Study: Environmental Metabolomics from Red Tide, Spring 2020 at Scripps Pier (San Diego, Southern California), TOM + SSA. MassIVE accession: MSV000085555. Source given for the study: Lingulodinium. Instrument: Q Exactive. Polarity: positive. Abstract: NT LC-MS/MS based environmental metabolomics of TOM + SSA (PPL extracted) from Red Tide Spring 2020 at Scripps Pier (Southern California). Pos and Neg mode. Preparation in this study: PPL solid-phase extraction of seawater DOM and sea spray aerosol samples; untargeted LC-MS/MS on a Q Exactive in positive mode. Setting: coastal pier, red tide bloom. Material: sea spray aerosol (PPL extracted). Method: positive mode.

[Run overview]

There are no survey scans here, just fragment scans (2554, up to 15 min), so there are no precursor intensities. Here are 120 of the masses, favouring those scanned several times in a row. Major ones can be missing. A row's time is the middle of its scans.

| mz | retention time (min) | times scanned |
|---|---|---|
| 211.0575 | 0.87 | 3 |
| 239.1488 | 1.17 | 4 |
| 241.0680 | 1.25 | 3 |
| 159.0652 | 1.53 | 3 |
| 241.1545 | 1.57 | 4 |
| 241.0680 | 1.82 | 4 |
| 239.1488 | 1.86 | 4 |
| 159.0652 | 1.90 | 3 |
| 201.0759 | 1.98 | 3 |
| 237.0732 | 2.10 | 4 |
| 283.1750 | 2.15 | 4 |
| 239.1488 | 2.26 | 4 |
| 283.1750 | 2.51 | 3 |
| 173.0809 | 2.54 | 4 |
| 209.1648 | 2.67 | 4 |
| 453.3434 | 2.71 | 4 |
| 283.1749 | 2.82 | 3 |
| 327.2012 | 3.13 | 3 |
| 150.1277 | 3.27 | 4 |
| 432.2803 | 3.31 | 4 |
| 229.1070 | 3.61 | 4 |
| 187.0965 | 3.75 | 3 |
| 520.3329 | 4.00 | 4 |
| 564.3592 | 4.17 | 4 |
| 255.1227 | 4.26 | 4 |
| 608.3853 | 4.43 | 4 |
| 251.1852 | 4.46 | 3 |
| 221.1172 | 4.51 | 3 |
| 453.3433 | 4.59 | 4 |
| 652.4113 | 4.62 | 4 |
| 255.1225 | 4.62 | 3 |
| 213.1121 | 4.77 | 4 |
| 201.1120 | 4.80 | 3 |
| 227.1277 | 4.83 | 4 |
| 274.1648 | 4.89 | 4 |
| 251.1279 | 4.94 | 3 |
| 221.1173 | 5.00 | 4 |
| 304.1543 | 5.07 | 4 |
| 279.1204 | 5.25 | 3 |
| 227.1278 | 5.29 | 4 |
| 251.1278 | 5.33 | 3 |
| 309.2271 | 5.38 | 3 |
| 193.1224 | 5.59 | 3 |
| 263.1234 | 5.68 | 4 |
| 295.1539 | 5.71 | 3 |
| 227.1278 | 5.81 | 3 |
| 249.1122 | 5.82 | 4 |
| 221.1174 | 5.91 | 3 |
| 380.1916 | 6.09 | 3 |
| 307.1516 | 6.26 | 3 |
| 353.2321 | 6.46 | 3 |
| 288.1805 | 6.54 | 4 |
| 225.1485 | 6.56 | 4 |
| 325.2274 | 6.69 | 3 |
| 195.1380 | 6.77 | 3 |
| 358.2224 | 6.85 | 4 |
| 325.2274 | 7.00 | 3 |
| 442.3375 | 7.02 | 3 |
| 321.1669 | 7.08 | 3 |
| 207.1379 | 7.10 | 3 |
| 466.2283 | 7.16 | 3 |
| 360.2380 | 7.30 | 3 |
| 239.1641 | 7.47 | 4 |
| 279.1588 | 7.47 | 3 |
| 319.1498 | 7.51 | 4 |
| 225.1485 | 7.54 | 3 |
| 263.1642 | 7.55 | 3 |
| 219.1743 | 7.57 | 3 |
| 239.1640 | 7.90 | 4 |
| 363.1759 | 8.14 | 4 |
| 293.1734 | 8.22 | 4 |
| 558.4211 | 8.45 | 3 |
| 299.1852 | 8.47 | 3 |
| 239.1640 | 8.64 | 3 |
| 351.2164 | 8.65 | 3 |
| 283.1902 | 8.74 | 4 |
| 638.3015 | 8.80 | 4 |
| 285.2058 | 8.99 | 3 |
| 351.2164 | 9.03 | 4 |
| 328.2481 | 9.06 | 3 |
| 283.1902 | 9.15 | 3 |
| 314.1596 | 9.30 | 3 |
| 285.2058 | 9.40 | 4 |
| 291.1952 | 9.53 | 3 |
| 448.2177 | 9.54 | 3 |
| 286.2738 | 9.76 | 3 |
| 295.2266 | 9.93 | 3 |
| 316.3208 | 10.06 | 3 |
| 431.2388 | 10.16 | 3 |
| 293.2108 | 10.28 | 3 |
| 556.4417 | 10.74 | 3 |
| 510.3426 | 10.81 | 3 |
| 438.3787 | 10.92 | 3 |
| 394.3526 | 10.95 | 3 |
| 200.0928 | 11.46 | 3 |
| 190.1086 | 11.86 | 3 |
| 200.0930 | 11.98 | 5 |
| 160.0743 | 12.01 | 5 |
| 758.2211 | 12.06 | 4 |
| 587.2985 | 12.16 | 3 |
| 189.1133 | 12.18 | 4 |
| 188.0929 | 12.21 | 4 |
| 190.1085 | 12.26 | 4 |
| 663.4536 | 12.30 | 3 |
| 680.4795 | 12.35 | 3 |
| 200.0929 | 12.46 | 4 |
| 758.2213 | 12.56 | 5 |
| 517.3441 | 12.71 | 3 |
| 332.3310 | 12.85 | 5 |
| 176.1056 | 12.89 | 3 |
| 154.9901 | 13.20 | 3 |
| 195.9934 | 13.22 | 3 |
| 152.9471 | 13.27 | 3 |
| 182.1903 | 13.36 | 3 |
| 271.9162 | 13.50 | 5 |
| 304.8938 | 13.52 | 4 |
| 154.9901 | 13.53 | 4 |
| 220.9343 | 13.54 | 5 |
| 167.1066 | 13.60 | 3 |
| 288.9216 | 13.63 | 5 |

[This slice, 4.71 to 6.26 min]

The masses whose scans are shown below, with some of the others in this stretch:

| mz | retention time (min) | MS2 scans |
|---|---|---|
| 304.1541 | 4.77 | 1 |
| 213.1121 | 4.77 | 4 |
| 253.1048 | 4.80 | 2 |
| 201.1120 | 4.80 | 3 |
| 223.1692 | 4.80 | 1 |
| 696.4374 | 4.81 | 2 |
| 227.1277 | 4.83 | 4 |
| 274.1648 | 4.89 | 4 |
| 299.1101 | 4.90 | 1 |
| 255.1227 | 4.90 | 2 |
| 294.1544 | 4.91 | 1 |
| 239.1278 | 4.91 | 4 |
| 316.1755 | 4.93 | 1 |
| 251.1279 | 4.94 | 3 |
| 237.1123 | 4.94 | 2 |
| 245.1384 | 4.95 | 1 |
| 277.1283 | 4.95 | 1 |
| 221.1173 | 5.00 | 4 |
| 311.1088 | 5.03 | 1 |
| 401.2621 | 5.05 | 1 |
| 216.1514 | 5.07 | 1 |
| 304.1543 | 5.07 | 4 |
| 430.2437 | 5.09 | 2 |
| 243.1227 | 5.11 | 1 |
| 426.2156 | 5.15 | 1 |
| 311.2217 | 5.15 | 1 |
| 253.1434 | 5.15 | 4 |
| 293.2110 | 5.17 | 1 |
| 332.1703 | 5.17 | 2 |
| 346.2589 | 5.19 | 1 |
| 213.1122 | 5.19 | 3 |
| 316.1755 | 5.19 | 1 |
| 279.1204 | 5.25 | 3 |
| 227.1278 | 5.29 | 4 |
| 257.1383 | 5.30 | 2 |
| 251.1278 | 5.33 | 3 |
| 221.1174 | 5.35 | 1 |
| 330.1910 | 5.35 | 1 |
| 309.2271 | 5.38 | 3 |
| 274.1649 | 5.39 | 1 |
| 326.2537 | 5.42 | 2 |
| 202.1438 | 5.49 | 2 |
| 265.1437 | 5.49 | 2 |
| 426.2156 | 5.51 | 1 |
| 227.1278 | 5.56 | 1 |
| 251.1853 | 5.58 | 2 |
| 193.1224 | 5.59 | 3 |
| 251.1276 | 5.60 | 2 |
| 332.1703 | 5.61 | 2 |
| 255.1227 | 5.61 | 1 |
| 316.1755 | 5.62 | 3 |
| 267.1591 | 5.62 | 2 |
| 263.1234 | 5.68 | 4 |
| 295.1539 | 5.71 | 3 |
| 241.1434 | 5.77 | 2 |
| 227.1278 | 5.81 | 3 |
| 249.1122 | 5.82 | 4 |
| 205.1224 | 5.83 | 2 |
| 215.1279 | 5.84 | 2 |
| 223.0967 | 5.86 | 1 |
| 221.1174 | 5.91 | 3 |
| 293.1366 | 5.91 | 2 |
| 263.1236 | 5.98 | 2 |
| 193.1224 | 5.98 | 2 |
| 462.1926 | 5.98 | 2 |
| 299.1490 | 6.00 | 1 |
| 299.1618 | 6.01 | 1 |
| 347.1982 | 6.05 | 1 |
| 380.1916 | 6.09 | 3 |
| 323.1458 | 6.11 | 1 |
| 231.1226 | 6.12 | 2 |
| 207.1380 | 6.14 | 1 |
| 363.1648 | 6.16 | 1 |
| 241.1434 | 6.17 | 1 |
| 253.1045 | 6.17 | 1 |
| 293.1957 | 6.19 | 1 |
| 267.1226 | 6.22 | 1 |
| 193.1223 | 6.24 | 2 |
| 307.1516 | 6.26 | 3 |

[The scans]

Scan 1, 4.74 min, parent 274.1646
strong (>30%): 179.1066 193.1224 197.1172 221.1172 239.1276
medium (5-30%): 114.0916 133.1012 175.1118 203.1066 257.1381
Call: Composition C13H24NO5+; not identified further.
Peaks: 257.1381 C13H21O5+ (NH3 lost); 239.1276 C13H19O4+ (H2O + NH3 lost); 221.1172 C13H17O3+ (2 H2O + NH3 lost); 203.1066 C13H15O2+; 197.1172 C11H17O3+ (C2H7NO2 lost); 193.1224 C12H17O2+; 179.1066 C11H15O2+; 175.1118 C12H15O+

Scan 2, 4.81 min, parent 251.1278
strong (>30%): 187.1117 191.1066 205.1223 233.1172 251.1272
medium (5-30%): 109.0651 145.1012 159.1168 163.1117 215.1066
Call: Composition C14H19O4+; not identified further.
Peaks: 251.1272 C14H19O4+ (precursor); 233.1172 C14H17O3+ (H2O lost); 215.1066 C14H15O2+ (2 H2O lost); 205.1223 C13H17O2+ (CH2O2 lost); 191.1066 C12H15O2+ (C2H4O2 lost); 187.1117 C13H15O+ (CH2O2 + H2O lost); 163.1117 C11H15O+ (C3H4O3 lost); 159.1168 C12H15+ (C2H4O4 lost); 145.1012 C11H13+; 109.0651 C7H9O+

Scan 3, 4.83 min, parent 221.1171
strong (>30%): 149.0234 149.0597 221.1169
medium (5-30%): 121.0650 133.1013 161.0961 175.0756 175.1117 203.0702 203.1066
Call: Composition C13H17O3+; not identified further.
Peaks: 221.1169 C13H17O3+ (precursor); 203.1066 C13H15O2+ (H2O lost); 175.1117 C12H15O+ (CH2O2 lost); 175.0756 C11H11O2+ (C2H6O lost); 161.0961 C11H13O+ (C2H4O2 lost); 149.0597 C9H9O2+ (C4H8O lost); 149.0234 C8H5O3+ (C5H12 lost); 121.0650 C8H9O+

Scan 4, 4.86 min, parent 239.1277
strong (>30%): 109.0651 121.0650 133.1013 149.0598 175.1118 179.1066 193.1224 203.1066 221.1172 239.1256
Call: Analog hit: artemisinin | CC1CCC2C(C)C(=O)OC3OC4(C)CCC1C32OO4 | [M+H-H2O]+ | delta -26.0157 | -C2H2. That gives C13H19O4+. The scaffold is a hypothesis.
Peaks: 239.1256 C13H19O4+ (precursor); 221.1172 C13H17O3+ (H2O lost); 203.1066 C13H15O2+ (2 H2O lost); 193.1224 C12H17O2+ (CH2O2 lost); 179.1066 C11H15O2+ (C2H4O2 lost); 175.1118 C12H15O+ (CH2O2 + H2O lost); 121.0650 C8H9O+; 109.0651 C7H9O+

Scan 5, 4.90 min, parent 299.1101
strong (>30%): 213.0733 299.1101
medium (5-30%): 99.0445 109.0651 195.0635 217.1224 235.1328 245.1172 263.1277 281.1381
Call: C12H20NaO7+; most likely C12H20O7 as [M+Na]+. No structure assigned.
Peaks: 299.1101 C12H20NaO7+ (precursor); 213.0733 C8H14NaO5+ (C4H6O2 lost); 195.0635 C8H12NaO4+; 109.0651 C7H9O+; 99.0445 C5H7O2+
Chance of each structure for C12H20O7 [M+Na]+: 3R-[3R-(3R-Hydroxybutyryloxy)-butyryloxy)buteric acid, CC(O)CC(=O)OC(C)CC(=O)OC(C)CC(=O)O (49%); other (51%)

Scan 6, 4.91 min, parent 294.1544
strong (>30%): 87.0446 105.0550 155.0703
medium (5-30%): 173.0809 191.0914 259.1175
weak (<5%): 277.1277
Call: Appears at about the same time as scan 5, and the two masses fit one molecule, C12H20O7, as [M+Na]+ there and [M+NH4]+ here. Tentatively 3R-[3R-(3R-Hydroxybutyryloxy)-butyryloxy)buteric acid, CC(O)CC(=O)OC(C)CC(=O)OC(C)CC(=O)O (C12H20O7, [M+NH4]+).
Peaks: 259.1175 C12H19O6+ (H2O + NH3 lost); 191.0914 C8H15O5+; 173.0809 C8H13O4+; 155.0703 C8H11O3+; 105.0550 C4H9O3+; 87.0446 C4H7O2+
Chance of each structure for C12H20O7 [M+NH4]+: 3R-[3R-(3R-Hydroxybutyryloxy)-butyryloxy)buteric acid, CC(O)CC(=O)OC(C)CC(=O)OC(C)CC(=O)O (70%); other (30%)

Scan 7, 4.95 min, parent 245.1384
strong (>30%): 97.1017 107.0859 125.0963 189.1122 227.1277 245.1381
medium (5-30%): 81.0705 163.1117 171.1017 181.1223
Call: Composition C12H21O5+; not identified further.
Peaks: 245.1381 C12H21O5+ (precursor); 227.1277 C12H19O4+ (H2O lost); 189.1122 C9H17O4+ (C3H4O lost); 181.1223 C11H17O2+ (CH2O2 + H2O lost); 171.1017 C9H15O3+ (C3H6O2 lost); 163.1117 C11H15O+; 125.0963 C8H13O+; 107.0859 C8H11+; 97.1017 C7H13+; 81.0705 C6H9+

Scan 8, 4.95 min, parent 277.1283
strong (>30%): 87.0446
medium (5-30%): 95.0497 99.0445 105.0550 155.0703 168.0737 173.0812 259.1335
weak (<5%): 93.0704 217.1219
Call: Appears at about the same time as scan 6, and together they fit one molecule, C12H20O7, as [M+NH4]+ there and [M+H]+ here. That would make the ion C12H21O7+.
Peaks: 173.0812 C8H13O4+; 155.0703 C8H11O3+; 105.0550 C4H9O3+; 99.0445 C5H7O2+; 95.0497 C6H7O+; 93.0704 C7H9+; 87.0446 C4H7O2+
Chance of each structure: 3R-[3R-(3R-Hydroxybutyryloxy)-butyryloxy)buteric acid, CC(O)CC(=O)OC(C)CC(=O)OC(C)CC(=O)O as [M+H]+ (43%); CC(O)CC(=O)OCC(O)C(O)COC(=O)CC(C)O as [M+H-H2O]+ (4%); other (53%)

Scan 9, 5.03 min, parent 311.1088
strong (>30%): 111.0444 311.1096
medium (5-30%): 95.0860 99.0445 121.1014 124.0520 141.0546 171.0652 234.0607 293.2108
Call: Ion formula probably C13H20NaO7+. This ion alone may not settle the call.
Peaks: 311.1096 C13H20NaO7+ (precursor); 171.0652 C8H11O4+; 141.0546 C7H9O3+; 124.0520 C7H8O2+•; 111.0444 C6H7O2+; 99.0445 C5H7O2+; 95.0860 C7H11+

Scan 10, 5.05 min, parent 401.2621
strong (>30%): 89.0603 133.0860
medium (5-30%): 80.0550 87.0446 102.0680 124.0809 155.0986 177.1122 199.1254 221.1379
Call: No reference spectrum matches. Formula: undetermined. Low-mass fragments fit 89.0603 C4H9O2+, 87.0446 C4H7O2+. Possible markers: 89.0603 (polyethylene glycol unit).

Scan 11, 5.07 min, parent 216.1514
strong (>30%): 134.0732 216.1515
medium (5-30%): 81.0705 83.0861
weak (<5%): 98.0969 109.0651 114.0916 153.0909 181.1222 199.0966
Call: C12H23ClN+; most likely C12H22ClN as [M+H]+. No structure assigned.
Peaks: 216.1515 C12H23ClN+ (precursor); 134.0732 C6H13ClN+ (C6H10 lost); 98.0969 C6H12N+; 83.0861 C6H11+; 81.0705 C6H9+
Chance of each structure for C12H22ClN [M+H]+: 2-chloro-N-cyclohexylcyclohexan-1-amine, ClC1CCCCC1NC1CCCCC1 (29%); 4-chloro-N-cyclohexylcyclohexan-1-amine, ClC1CCC(NC2CCCCC2)CC1 (4%); N-[(3-chlorocyclopentyl)methyl]cyclohexanamine, ClC1CCC(CNC2CCCCC2)C1 (3%); other (64%)

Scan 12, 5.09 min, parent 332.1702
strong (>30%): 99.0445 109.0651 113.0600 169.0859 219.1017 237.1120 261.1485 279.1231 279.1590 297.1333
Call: C15H26NO7+; most likely C15H22O7 as [M+NH4]+. No structure assigned.
Peaks: 297.1333 C15H21O6+ (H2O + NH3 lost); 279.1231 C15H19O5+ (2 H2O + NH3 lost); 237.1120 C13H17O4+; 219.1017 C13H15O3+; 169.0859 C9H13O3+; 113.0600 C6H9O2+; 109.0651 C7H9O+; 99.0445 C5H7O2+

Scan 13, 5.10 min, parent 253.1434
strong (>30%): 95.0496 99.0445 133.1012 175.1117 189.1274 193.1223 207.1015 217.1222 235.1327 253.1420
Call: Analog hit: artemisinin | CC1CCC2C(C)C(=O)OC3OC4(C)CCC1C32OO4 | [M+H-H2O]+ | delta -12.0000 | -C. Ion formula C14H21O4+. Treat the relationship as a lead only.
Peaks: 253.1420 C14H21O4+ (precursor); 235.1327 C14H19O3+ (H2O lost); 217.1222 C14H17O2+ (2 H2O lost); 207.1015 C12H15O3+ (C2H6O lost); 193.1223 C12H17O2+ (C2H4O2 lost); 189.1274 C13H17O+ (CH2O2 + H2O lost); 175.1117 C12H15O+ (C2H6O3 lost); 99.0445 C5H7O2+; 95.0496 C6H7O+

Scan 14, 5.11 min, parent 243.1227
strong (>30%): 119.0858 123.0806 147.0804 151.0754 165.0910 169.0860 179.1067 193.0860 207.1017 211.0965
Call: C12H19O5+; most likely C12H18O5 as [M+H]+. No structure assigned.
Peaks: 211.0965 C11H15O4+ (CH4O lost); 207.1017 C12H15O3+ (2 H2O lost); 193.0860 C11H13O3+; 179.1067 C11H15O2+ (CH2O2 + H2O lost); 169.0860 C9H13O3+ (C3H6O2 lost); 165.0910 C10H13O2+ (C2H6O3 lost); 151.0754 C9H11O2+ (C3H8O3 lost); 147.0804 C10H11O+; 119.0858 C9H11+

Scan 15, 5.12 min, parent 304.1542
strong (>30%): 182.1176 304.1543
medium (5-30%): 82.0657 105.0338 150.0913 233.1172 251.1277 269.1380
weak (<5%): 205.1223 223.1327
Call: Tentative: Cocaine (C17H21NO4, [M+H]+), COC(=O)C1C(OC(=O)c2ccccc2)CC2CCC1N2C, or a close isomer.
Peaks: 304.1543 C17H22NO4+ (precursor); 182.1176 C10H16NO2+; 150.0913 C9H12NO+; 105.0338 C7H5O+; 82.0657 C5H8N+

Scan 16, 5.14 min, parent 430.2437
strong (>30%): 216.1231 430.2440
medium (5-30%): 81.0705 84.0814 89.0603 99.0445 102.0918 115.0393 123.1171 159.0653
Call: Likely COC(=O)CCC(=O)OCCN1C(C)(C)CC(OC(=O)CCC(=O)OC)CC1(C)C (C21H35NO8, [M+H]+).
Peaks: 430.2440 C21H36NO8+ (precursor); 216.1231 C10H18NO4+; 159.0653 C7H11O4+ (*CCOC(=O)CCC(=O)OC); 123.1171 C9H15+; 115.0393 C5H7O3+ (*C(=O)CCC(=O)OC); 102.0918 C5H12NO+; 99.0445 C5H7O2+; 89.0603 C4H9O2+ (*CCC(=O)OC); 84.0814 C5H10N+ tetrahydropyridinium (piperidine type); 81.0705 C6H9+
Chance of each structure for C21H35NO8 [M+H]+: COC(=O)CCC(=O)OCCN1C(C)(C)CC(OC(=O)CCC(=O)OC)CC1(C)C (75%); other (25%)

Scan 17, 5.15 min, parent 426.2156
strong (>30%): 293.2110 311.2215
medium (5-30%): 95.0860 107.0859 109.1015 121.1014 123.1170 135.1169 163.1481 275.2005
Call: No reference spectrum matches. Ranked ion formulas (unconfirmed): C21H33ClN3O4+, score 0.08. Low-mass fragments fit 163.1481 C12H19+, 135.1169 C10H15+, 123.1170 C9H15+, 109.1015 C8H13+, 107.0859 C8H11+, 95.0860 C7H11+.

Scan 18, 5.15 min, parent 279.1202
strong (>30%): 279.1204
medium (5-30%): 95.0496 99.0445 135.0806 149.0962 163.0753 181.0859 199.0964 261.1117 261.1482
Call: C13H20NaO5+; most likely C13H20O5 as [M+Na]+. No structure assigned.
Peaks: 279.1204 C13H20NaO5+ (precursor); 199.0964 C10H15O4+ (C3H5NaO lost); 181.0859 C10H13O3+ (C3H7NaO2 lost); 163.0753 C10H11O2+; 99.0445 C5H7O2+; 95.0496 C6H7O+

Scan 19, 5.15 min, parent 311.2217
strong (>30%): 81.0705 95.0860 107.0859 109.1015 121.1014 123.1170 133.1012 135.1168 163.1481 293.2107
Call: Composition C18H31O4+; not identified further.
Peaks: 293.2107 C18H29O3+ (H2O lost); 163.1481 C12H19+; 135.1168 C10H15+; 123.1170 C9H15+; 109.1015 C8H13+; 107.0859 C8H11+; 95.0860 C7H11+; 81.0705 C6H9+

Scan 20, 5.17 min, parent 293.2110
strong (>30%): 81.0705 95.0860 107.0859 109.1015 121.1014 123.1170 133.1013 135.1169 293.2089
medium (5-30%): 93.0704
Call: The ion is best explained as C18H29O3+.
Peaks: 293.2089 C18H29O3+ (precursor); 135.1169 C10H15+; 123.1170 C9H15+; 109.1015 C8H13+; 107.0859 C8H11+; 95.0860 C7H11+; 93.0704 C7H9+; 81.0705 C6H9+

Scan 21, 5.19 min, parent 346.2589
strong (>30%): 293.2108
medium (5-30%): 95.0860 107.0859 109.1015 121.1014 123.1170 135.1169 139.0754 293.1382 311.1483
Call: C18H36NO5+; most likely C18H32O5 as [M+NH4]+. No structure assigned.
Peaks: 293.2108 C18H29O3+ (2 H2O + NH3 lost); 139.0754 C8H11O2+; 135.1169 C10H15+; 123.1170 C9H15+; 109.1015 C8H13+; 107.0859 C8H11+; 95.0860 C7H11+

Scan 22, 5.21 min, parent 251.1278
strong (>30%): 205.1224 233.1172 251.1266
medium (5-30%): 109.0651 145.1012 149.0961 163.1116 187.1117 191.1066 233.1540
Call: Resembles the [M+H-2H2O]+ spectrum of Dihydroartemisinin (CC1CCC2C(C)C(O)OC3OC4(C)CCC1C32OO4, m/z 249.1485); the precursor differs by +O -CH2. That gives C14H19O4+. Treat the relationship as a lead only.
Peaks: 251.1266 C14H19O4+ (precursor); 233.1172 C14H17O3+ (H2O lost); 205.1224 C13H17O2+ (CH2O2 lost); 191.1066 C12H15O2+ (C2H4O2 lost); 187.1117 C13H15O+ (CH2O2 + H2O lost); 163.1116 C11H15O+ (C3H4O3 lost); 145.1012 C11H13+; 109.0651 C7H9O+

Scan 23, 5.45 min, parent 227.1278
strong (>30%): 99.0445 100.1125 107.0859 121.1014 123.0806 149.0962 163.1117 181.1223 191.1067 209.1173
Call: C12H19O4+; most likely C12H18O4 as [M+H]+. No structure assigned.
Peaks: 209.1173 C12H17O3+ (H2O lost); 191.1067 C12H15O2+ (2 H2O lost); 181.1223 C11H17O2+ (CH2O2 lost); 163.1117 C11H15O+ (CH2O2 + H2O lost); 107.0859 C8H11+; 99.0445 C5H7O2+

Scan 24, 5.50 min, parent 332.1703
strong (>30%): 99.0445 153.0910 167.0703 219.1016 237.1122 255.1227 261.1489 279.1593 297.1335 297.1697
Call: C15H26NO7+; most likely C15H22O7 as [M+NH4]+. No structure assigned.
Peaks: 297.1335 C15H21O6+ (H2O + NH3 lost); 255.1227 C13H19O5+ (C2H7NO2 lost); 237.1122 C13H17O4+; 219.1016 C13H15O3+; 167.0703 C9H11O3+; 153.0910 C9H13O2+; 99.0445 C5H7O2+

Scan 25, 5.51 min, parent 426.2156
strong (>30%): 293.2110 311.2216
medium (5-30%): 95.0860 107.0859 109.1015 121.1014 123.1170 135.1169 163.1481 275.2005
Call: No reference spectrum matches. Formula: undetermined. Low-mass fragments fit 163.1481 C12H19+, 135.1169 C10H15+, 123.1170 C9H15+, 109.1015 C8H13+, 107.0859 C8H11+, 95.0860 C7H11+.

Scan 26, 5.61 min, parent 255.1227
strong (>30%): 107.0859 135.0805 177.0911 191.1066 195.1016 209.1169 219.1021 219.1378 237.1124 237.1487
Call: Composition C13H19O5+; not identified further.
Peaks: 237.1124 C13H17O4+ (H2O lost); 219.1021 C13H15O3+ (2 H2O lost); 209.1169 C12H17O3+ (CH2O2 lost); 195.1016 C11H15O3+ (C2H4O2 lost); 191.1066 C12H15O2+ (CH2O2 + H2O lost); 177.0911 C11H13O2+ (C2H6O3 lost); 107.0859 C8H11+

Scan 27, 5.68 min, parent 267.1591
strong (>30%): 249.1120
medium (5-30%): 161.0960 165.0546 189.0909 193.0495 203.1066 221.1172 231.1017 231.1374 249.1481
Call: Composition C15H23O4+; not identified further. Some main peaks are unassigned, so the spectrum may be mixed.

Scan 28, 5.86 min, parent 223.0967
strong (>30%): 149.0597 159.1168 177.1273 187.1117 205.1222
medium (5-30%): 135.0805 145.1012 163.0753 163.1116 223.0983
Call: C12H15O4+; most likely C12H14O4 as [M+H]+. No structure assigned.
Peaks: 223.0983 C12H15O4+ (precursor); 163.0753 C10H11O2+ (C2H4O2 lost); 149.0597 C9H9O2+ (C3H6O2 lost); 145.1012 C11H13+ (CH2O4 lost)

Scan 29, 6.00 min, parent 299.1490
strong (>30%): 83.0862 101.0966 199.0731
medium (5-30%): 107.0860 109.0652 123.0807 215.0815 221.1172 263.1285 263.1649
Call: Ion formula probably C15H23O6+.
Peaks: 263.1285 C15H19O4+ (2 H2O lost); 221.1172 C13H17O3+ (C2H6O3 lost); 109.0652 C7H9O+; 107.0860 C8H11+; 101.0966 C6H13O+; 83.0862 C6H11+

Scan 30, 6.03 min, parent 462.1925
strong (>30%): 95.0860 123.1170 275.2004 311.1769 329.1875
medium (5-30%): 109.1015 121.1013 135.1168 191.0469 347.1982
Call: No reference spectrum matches. Formula: undetermined. Low-mass fragments fit 135.1168 C10H15+, 123.1170 C9H15+, 109.1015 C8H13+, 95.0860 C7H11+.

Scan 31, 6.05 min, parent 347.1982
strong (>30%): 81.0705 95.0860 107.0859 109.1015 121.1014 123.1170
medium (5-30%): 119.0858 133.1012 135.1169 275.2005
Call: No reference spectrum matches. Ranked ion formulas (unconfirmed): C17H32O5P+, score 0.35; C22H28NaO2+, score 0.12. Low-mass fragments fit 135.1169 C10H15+, 123.1170 C9H15+, 119.0858 C9H11+, 109.1015 C8H13+, 107.0859 C8H11+, 95.0860 C7H11+, 81.0705 C6H9+.

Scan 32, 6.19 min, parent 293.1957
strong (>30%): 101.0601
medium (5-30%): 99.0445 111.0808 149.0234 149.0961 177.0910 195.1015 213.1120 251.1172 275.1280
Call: C14H29O6+; most likely C14H28O6 as [M+H]+. No structure assigned.
Peaks: 213.1120 C11H17O4+; 195.1015 C11H15O3+; 177.0910 C11H13O2+; 111.0808 C7H11O+; 101.0601 C5H9O2+; 99.0445 C5H7O2+

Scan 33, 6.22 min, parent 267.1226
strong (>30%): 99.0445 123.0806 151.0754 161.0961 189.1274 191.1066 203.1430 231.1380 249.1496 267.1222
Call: Ion formula probably C14H19O5+. This spectrum alone may not be enough to confirm it.
Peaks: 267.1222 C14H19O5+ (precursor); 191.1066 C12H15O2+ (C2H4O3 lost); 189.1274 C13H17O+ (CH2O4 lost); 161.0961 C11H13O+; 151.0754 C9H11O2+; 99.0445 C5H7O2+

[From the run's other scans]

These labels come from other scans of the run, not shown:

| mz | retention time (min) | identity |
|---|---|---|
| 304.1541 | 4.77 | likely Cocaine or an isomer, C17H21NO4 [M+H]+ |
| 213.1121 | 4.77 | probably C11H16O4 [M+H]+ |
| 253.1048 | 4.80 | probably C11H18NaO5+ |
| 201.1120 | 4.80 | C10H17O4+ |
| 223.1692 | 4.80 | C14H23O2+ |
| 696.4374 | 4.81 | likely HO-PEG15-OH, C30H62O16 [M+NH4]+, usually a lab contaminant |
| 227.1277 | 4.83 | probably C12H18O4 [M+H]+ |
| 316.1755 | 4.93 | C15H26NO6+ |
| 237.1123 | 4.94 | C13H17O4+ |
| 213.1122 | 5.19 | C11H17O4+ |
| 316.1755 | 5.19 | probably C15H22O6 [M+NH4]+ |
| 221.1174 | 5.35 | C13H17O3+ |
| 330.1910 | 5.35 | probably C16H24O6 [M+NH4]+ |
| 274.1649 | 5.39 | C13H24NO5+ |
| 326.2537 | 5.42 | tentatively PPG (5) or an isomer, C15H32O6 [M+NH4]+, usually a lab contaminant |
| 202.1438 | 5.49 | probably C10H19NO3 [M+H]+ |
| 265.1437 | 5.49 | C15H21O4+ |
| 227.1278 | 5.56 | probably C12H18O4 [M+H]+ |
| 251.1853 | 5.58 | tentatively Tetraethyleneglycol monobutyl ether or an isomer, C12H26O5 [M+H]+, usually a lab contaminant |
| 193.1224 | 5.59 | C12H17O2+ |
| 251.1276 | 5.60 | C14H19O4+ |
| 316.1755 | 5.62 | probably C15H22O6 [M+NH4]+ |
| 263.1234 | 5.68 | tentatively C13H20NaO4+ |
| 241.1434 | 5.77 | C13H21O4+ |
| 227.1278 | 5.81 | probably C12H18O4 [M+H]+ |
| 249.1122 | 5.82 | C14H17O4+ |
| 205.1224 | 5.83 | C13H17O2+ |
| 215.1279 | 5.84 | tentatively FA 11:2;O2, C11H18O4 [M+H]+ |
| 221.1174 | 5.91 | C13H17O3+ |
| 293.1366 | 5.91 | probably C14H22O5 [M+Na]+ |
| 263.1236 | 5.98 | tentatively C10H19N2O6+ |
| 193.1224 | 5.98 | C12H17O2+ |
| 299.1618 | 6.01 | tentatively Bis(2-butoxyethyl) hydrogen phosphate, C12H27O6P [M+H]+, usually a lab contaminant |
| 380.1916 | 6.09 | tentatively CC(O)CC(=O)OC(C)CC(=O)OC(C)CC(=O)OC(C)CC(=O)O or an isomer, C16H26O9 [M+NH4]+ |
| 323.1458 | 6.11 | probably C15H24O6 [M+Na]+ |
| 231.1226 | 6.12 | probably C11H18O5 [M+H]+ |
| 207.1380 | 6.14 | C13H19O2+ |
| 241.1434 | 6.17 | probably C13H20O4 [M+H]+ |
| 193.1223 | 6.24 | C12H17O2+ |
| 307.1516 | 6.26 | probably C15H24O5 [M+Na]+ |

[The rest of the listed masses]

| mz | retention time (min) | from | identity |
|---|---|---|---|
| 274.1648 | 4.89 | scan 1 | C13H24NO5+ |
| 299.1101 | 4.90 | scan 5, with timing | probably [M+Na]+ of the molecule that gives 294.1544 (C12H20O7) |
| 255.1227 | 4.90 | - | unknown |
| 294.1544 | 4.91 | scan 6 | tentatively 3R-[3R-(3R-Hydroxybutyryloxy)-butyryloxy)buteric acid, C12H20O7 [M+NH4]+ |
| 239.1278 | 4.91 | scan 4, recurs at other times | C13H19O4+ (perhaps background, or a peak's tail) |
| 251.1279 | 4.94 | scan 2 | C14H19O4+ |
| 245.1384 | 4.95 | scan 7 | C12H21O5+ |
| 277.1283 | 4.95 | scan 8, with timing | probably [M+H]+ of the molecule that gives 294.1544 (C12H20O7) |
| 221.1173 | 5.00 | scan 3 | C13H17O3+ |
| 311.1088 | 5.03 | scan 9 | tentatively C13H20NaO7+ |
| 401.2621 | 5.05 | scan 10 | unknown |
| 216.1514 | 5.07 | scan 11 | probably C12H22ClN [M+H]+ |
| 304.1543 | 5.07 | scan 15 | tentatively Cocaine or an isomer, C17H21NO4 [M+H]+ |
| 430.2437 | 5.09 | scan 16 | likely COC(=O)CCC(=O)OCCN1C(C)(C)CC(OC(=O)CCC(=O)OC)CC1(C)C, C21H35NO8 [M+H]+, usually a lab contaminant |
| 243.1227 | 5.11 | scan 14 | probably C12H18O5 [M+H]+ |
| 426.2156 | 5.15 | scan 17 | unknown |
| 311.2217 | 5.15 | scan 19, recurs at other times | C18H31O4+ (perhaps background, or a peak's tail) |
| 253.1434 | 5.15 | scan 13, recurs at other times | C14H21O4+ (perhaps background, or a peak's tail) |
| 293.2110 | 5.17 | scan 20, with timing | probably [M+H-2H2O]+ of the molecule that gives 346.2589 (C18H32O5) |
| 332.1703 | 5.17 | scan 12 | probably C15H22O7 [M+NH4]+ |
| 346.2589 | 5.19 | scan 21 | probably C18H32O5 [M+NH4]+ |
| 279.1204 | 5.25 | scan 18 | probably C13H20O5 [M+Na]+ |
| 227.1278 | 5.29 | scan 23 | probably C12H18O4 [M+H]+ |
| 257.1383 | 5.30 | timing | probably [M+H]+ of the molecule that gives 279.1204 (C13H20O5) |
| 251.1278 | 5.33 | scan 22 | C14H19O4+ |
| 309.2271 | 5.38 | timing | probably [M+H]+ of the molecule that gives 326.2537 (tentatively PPG (5) or an isomer), usually a lab contaminant |
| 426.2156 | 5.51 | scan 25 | unknown |
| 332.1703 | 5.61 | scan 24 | probably C15H22O7 [M+NH4]+ |
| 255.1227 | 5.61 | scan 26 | C13H19O5+ |
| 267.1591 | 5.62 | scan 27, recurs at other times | probably C15H23O4+ (the spectrum may be mixed) (perhaps background, or a peak's tail) |
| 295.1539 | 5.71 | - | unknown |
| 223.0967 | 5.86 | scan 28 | probably C12H14O4 [M+H]+ |
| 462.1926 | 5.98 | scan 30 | unknown |
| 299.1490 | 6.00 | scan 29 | tentatively C15H23O6+ |
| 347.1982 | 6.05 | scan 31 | unknown |
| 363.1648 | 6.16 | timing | probably [M+H]+ of the molecule that gives 380.1916 (C16H26O9) |
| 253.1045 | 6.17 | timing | probably [M+Na]+ of the molecule that gives 231.1226 (C11H18O5) |
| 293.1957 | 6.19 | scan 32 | probably C14H28O6 [M+H]+ |
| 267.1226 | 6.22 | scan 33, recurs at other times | tentatively C14H19O5+ (perhaps background, or a peak's tail) |

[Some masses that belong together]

- At 4.91 min, 3 masses probably come from one molecule, tentatively 3R-[3R-(3R-Hydroxybutyryloxy)-butyryloxy)buteric acid (C12H20O7): 294.1544 [M+NH4]+, 277.1283 [M+H]+ and 299.1101 [M+Na]+.
- At 5.19 min, 2 masses probably come from one molecule, C18H32O5: 346.2589 [M+NH4]+ and 293.2110 [M+H-2H2O]+.
- At 5.25 min, 2 masses probably come from one molecule, C13H20O5: 279.1204 [M+Na]+ and 257.1383 [M+H]+.
- At 5.42 min, 2 masses probably come from one molecule, tentatively PPG (5) or an isomer (C15H32O6), usually a lab contaminant: 326.2537 [M+NH4]+ and 309.2271 [M+H]+.
- At 6.09 min, 2 masses probably come from one molecule, tentatively CC(O)CC(=O)OC(C)CC(=O)OC(C)CC(=O)OC(C)CC(=O)O or an isomer (C16H26O9): 380.1916 [M+NH4]+ and 363.1648 [M+H]+.
- At 6.12 min, 2 masses probably come from one molecule, C11H18O5: 231.1226 [M+H]+ and 253.1045 [M+Na]+.